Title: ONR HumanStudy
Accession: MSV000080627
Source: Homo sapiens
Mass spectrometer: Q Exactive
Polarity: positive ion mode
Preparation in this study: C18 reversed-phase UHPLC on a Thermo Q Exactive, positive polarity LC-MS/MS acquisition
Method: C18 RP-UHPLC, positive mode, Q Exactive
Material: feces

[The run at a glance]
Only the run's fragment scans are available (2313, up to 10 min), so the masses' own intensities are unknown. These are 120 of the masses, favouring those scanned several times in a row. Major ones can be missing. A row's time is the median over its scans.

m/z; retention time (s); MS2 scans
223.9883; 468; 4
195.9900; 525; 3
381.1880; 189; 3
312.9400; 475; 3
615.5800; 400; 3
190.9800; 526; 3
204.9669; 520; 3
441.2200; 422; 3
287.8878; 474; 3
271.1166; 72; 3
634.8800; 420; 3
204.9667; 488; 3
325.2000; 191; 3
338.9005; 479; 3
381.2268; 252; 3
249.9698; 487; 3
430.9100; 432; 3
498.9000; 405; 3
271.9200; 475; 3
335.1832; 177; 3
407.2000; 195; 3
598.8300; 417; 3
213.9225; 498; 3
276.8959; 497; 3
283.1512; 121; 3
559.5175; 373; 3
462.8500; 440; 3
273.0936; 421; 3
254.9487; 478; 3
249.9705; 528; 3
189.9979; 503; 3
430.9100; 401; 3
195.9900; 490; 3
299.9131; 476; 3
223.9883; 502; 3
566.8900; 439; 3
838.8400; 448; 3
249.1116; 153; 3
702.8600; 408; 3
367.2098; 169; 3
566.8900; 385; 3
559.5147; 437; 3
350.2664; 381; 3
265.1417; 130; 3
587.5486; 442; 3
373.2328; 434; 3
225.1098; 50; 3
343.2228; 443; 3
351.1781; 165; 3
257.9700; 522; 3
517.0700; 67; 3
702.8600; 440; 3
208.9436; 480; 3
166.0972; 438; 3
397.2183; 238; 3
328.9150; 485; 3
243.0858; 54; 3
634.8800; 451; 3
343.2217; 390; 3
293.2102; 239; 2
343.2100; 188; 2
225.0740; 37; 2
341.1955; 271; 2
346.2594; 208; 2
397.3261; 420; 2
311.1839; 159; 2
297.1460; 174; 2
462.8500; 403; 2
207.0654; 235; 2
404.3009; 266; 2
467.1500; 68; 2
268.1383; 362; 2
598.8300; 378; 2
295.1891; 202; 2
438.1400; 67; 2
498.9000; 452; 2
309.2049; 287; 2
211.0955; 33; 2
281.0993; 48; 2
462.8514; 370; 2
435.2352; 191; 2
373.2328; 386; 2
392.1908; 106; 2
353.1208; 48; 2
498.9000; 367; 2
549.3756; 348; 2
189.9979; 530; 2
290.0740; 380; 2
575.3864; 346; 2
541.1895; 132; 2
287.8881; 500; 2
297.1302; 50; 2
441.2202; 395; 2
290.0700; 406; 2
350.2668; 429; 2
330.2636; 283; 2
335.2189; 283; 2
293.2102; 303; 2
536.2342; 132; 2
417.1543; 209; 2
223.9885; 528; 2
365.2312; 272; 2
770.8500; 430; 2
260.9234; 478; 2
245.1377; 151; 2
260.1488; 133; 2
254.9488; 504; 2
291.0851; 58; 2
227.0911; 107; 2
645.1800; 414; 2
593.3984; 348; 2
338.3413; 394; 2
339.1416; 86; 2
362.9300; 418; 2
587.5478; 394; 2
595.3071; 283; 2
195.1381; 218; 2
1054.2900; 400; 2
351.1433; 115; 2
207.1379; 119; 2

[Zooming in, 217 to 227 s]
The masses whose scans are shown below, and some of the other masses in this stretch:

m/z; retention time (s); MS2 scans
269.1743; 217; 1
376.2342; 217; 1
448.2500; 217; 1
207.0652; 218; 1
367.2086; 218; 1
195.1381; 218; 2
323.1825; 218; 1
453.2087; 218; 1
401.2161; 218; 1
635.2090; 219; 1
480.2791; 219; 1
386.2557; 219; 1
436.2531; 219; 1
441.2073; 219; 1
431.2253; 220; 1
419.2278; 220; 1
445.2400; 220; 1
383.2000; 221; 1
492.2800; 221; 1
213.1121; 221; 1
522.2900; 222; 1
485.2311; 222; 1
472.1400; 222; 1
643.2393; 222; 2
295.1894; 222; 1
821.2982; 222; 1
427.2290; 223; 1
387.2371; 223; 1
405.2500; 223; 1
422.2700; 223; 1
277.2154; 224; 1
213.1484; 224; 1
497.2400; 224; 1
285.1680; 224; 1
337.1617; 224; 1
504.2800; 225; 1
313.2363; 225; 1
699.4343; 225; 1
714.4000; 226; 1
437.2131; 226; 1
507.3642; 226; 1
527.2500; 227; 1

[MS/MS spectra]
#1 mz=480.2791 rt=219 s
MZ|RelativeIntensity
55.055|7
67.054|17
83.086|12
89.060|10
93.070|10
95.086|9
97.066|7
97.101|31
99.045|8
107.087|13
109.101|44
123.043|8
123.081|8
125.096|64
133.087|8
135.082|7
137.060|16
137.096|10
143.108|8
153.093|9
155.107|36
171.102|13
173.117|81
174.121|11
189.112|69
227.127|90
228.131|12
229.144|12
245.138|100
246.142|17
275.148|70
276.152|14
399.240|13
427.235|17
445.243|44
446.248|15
Precursor loses H2O + NH3 to 445.243. Fragment formulas: 275.148 C13H23O6+, 245.138 C12H21O5+, 227.127 C12H19O4+, 173.117 C9H17O3+. Ion formula probably C22H42NO10+.

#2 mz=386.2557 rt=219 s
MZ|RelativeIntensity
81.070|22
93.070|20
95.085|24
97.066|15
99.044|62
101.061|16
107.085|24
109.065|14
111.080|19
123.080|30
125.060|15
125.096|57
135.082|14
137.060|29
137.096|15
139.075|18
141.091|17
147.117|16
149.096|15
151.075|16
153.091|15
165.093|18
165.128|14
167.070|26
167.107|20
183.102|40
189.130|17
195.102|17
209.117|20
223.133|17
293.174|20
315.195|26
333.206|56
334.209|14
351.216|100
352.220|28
C20H36NO6+; most likely C20H32O6 as [M+NH4]+. No structure assigned. This scan alone may not settle the call.

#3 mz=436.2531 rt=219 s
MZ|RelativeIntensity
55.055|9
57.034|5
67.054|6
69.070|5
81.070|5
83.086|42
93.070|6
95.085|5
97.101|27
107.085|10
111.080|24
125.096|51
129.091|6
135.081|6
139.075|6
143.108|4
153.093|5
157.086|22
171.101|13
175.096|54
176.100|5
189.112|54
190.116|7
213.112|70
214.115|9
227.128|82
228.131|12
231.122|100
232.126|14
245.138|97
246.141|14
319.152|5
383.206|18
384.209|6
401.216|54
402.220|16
Precursor loses H2O + NH3 to 401.216. Peaks explained: 245.138 C12H21O5+, 231.122 C11H19O5+, 227.128 C12H19O4+, 213.112 C11H17O4+. Ion formula probably C20H38NO9+.

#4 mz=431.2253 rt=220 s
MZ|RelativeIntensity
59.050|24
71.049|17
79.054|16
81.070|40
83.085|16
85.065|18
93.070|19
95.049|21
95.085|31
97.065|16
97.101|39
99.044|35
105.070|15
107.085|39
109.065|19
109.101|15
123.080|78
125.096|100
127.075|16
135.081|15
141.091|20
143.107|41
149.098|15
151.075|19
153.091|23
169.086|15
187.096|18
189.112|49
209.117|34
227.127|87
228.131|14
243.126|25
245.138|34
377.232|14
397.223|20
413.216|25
Precursor loses H2O to 413.216. Assigned ions: 227.127 C12H19O4+, 189.112 C9H17O4+, 143.107 C8H15O2+, 81.070 C6H9+. Ion formula probably C21H35O9+.

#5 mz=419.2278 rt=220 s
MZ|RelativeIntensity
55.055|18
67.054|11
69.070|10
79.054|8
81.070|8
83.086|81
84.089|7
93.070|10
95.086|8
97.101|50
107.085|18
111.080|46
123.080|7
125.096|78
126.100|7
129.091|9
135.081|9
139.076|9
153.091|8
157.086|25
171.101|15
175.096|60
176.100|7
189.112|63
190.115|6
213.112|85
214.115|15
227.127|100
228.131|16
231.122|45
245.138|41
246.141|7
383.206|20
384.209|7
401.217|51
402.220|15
Precursor loses H2O to 401.217, 2 H2O to 383.206. Assigned ions: 227.127 C12H19O4+, 213.112 C11H17O4+, 83.086 C6H11+. Ion formula probably C20H35O9+.

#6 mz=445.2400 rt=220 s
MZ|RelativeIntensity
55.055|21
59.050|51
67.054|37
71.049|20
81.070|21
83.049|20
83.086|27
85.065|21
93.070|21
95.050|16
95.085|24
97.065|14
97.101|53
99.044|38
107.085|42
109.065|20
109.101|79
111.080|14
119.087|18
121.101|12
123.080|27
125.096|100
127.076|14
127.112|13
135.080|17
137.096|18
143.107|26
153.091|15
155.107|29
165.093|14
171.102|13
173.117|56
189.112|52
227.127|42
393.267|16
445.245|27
Assigned product ions: 189.112 C9H17O4+, 173.117 C9H17O3+, 109.101 C8H13+, 107.085 C8H11+, 97.101 C7H13+, 59.050 C3H7O+. C22H37O9+; most likely C22H36O9 as [M+H]+. No structure assigned.

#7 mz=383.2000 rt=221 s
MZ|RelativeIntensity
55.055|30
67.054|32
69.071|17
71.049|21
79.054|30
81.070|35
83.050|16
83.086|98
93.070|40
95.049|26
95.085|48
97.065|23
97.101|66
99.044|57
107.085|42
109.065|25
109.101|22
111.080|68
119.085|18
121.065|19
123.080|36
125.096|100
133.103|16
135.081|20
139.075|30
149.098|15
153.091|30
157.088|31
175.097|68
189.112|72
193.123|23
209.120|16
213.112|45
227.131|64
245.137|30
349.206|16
Small ions: 107.085 C8H11+, 97.101 C7H13+, 95.085 C7H11+, 93.070 C7H9+, 83.086 C6H11+. Formula candidates: C19H31N2O4S+, score 0.19. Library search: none.

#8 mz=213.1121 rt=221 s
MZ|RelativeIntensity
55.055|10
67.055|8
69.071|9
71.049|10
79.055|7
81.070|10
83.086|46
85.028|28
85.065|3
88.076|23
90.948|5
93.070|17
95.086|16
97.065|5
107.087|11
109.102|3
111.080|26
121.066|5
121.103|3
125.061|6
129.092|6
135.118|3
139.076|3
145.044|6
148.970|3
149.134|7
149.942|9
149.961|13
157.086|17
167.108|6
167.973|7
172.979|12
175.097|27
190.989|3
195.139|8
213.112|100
Precursor loses C5H8O4 to 81.070, C6H10O4 to 67.055. Fragment formulas: 175.097 C8H15O4+, 85.028 C4H5O2+, 83.086 C6H11+. C11H17O4+; most likely C11H16O4 as [M+H]+. No structure assigned.
Possible structures for C11H16O4 [M+H]+ (probability):
8-oxo-8-prop-2-ynoxyoctanoic acid, C#CCOC(=O)CCCCCCC(=O)O: 0.39
not listed: 0.61

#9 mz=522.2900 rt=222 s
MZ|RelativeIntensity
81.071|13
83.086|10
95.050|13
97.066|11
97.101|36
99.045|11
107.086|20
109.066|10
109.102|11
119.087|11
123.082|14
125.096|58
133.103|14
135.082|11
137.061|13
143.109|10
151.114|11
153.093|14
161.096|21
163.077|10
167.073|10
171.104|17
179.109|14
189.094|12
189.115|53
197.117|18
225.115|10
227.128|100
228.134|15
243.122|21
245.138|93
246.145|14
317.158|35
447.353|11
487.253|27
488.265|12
Precursor loses H2O + NH3 to 487.253. Fragments: 487.253 C24H39O10+, 317.158 C15H25O7+, 245.138 C12H21O5+, 243.122 C12H19O5+, 227.128 C12H19O4+, 97.101 C7H13+. Ion formula probably C24H44NO11+.

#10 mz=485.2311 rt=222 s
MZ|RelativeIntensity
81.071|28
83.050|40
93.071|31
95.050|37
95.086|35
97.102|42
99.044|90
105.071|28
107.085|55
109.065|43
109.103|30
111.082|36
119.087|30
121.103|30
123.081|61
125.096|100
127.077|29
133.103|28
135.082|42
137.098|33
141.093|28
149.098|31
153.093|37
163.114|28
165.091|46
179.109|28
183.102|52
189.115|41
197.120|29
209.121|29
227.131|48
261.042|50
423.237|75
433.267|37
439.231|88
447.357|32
Small ions: 111.082 C7H11O+, 107.085 C8H11+, 97.102 C7H13+, 95.050 C6H7O+, 83.050 C5H7O+. No formula scored well. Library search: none.

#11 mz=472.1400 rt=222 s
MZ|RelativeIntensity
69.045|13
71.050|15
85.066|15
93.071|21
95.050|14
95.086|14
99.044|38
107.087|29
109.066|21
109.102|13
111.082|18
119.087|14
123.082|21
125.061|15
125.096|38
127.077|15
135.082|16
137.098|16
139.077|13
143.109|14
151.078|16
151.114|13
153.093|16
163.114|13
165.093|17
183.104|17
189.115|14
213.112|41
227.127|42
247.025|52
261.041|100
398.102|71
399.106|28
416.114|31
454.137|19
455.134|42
Small ions: 111.082 C7H11O+, 109.066 C7H9O+, 107.087 C8H11+, 93.071 C7H9+, 85.066 C5H9O+. No formula scored well. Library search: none.

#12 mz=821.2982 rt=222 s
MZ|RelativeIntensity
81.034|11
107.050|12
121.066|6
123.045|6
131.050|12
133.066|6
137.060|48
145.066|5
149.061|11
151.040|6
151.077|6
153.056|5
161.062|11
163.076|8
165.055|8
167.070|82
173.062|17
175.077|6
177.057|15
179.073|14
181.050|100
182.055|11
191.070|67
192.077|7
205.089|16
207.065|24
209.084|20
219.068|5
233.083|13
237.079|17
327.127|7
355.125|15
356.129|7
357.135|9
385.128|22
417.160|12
Peaks explained: 385.128 C21H21O7+, 207.065 C11H11O4+, 191.070 C11H11O3+, 181.050 C9H9O4+, 167.070 C9H11O3+, 137.060 C8H9O2+. Ion formula probably C43H49O16+.

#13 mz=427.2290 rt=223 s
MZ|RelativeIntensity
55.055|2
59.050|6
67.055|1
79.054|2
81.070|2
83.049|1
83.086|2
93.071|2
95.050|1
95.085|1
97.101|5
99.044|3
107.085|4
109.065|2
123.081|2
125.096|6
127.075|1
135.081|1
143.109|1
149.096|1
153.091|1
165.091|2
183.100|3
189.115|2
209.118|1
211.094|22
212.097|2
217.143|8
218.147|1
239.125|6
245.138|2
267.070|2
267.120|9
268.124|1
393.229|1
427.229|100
Peaks explained: 267.120 C12H20NaO5+, 211.094 C9H16NaO4+. Ion formula probably C20H36NaO8+.

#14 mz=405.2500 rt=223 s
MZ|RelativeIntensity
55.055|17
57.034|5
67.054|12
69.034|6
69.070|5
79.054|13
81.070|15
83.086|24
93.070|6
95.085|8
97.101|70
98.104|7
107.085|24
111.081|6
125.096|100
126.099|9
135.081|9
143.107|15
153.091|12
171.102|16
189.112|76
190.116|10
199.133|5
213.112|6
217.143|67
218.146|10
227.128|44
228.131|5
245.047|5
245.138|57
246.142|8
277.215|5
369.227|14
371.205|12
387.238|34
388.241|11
Precursor loses H2O to 387.238, 2 H2O to 369.227. Peaks explained: 189.112 C9H17O4+, 97.101 C7H13+. Ion formula probably C20H37O8+.

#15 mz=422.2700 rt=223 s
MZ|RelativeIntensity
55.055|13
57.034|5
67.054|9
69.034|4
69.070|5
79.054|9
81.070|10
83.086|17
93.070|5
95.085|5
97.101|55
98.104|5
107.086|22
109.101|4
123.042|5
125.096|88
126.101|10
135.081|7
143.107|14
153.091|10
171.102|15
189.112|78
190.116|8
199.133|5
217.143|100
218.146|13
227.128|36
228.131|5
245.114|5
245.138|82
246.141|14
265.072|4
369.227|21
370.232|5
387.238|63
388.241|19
Small ions: 107.086 C8H11+, 97.101 C7H13+, 83.086 C6H11+, 81.070 C6H9+, 55.055 C4H7+. No formula scored well. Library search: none.

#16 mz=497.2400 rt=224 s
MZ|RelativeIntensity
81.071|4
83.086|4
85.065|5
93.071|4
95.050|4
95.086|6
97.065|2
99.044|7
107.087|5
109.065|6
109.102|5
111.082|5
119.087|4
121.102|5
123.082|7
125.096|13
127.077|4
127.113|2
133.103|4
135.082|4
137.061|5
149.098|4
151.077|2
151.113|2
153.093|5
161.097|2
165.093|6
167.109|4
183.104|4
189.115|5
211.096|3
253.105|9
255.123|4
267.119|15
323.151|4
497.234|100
Small ions: 121.102 C9H13+, 109.102 C8H13+, 107.087 C8H11+, 95.086 C7H11+, 85.065 C5H9O+. No formula scored well. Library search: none.

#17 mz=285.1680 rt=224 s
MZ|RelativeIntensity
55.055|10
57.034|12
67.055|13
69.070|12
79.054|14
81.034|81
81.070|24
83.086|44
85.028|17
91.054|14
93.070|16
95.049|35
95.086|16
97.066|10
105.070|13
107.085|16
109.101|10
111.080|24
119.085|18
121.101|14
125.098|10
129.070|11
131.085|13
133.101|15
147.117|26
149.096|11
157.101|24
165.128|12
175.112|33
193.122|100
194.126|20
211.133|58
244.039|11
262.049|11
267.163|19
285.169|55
C15H25O5+; most likely C15H24O5 as [M+H]+. No structure assigned.
Possible structures for C15H24O5 [M+H]+ (probability):
O=C(CCCCCCCc1ccco1)OCC(O)CO (in silico): 0.11
CCC=CCC1C(=O)CCC1CC(=O)OCC(O)CO: 0.10
not listed: 0.79

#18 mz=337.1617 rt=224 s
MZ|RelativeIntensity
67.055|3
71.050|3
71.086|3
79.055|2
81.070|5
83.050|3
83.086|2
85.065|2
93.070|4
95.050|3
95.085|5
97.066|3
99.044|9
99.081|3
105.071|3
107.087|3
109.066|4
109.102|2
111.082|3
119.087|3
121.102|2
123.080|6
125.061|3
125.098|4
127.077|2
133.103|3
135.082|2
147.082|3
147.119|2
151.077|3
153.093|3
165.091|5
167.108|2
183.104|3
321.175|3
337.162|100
Small ions: 109.066 C7H9O+, 99.081 C6H11O+, 95.085 C7H11+, 93.070 C7H9+, 81.070 C6H9+. No formula scored well. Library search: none.

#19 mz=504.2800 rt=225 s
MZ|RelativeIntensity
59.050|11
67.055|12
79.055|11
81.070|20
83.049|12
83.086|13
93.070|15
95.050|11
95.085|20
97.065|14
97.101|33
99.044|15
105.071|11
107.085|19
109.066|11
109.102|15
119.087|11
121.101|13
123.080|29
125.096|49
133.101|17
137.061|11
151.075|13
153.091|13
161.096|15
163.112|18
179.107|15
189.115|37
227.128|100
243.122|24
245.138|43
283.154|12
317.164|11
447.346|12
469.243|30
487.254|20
Precursor loses NH3 to 487.254, H2O + NH3 to 469.243. Formula candidates: C24H42NO10+, score 0.66. If right, neutral C24H38O10, [M+NH4]+. If C24H42NO10+: assigned product ions: 469.243 C24H37O9+, 245.138 C12H21O5+, 243.122 C12H19O5+, 227.128 C12H19O4+, 97.101 C7H13+, 81.070 C6H9+. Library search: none.

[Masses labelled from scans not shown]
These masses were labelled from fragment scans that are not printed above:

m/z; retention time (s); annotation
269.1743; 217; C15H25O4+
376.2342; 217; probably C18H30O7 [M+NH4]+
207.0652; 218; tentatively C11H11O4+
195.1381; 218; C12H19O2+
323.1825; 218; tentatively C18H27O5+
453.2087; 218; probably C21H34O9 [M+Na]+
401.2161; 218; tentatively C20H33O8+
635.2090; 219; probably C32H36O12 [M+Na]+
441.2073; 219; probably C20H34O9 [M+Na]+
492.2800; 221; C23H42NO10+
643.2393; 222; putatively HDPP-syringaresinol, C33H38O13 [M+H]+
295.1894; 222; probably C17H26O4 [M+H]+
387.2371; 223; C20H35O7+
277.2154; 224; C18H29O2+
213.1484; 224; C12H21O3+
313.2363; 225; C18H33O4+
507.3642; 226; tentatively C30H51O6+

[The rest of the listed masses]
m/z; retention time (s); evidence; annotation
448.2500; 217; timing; probably [M+NH4]+ of the molecule that gives 453.2087 (C21H34O9)
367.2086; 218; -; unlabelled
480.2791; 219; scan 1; tentatively C22H42NO10+
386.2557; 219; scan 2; probably C20H32O6 [M+NH4]+
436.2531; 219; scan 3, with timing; probably [M+NH4]+ of the molecule that gives 441.2073 (C20H34O9)
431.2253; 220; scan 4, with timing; probably [M+H]+ of the molecule that gives 453.2087 (C21H34O9)
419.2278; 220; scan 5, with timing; probably [M+H]+ of the molecule that gives 441.2073 (C20H34O9)
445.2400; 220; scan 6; probably C22H36O9 [M+H]+
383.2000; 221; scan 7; unlabelled
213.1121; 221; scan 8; probably C11H16O4 [M+H]+
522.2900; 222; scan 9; tentatively C24H44NO11+
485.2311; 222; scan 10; unlabelled
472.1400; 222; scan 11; unlabelled
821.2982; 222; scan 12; tentatively C43H49O16+
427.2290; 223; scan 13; tentatively C20H36NaO8+
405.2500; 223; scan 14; tentatively C20H37O8+
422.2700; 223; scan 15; unlabelled
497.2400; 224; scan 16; unlabelled
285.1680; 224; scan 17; probably C15H24O5 [M+H]+
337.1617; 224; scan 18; unlabelled
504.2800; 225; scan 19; unlabelled
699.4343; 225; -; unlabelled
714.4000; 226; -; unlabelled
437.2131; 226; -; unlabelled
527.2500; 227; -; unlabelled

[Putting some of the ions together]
- At 218 s, 3 masses probably come from one molecule, C21H34O9: 453.2087 [M+Na]+, 431.2253 [M+H]+ and 448.2500 [M+NH4]+.
- At 219 s, 3 masses probably come from one molecule, C20H34O9: 441.2073 [M+Na]+, 419.2278 [M+H]+ and 436.2531 [M+NH4]+.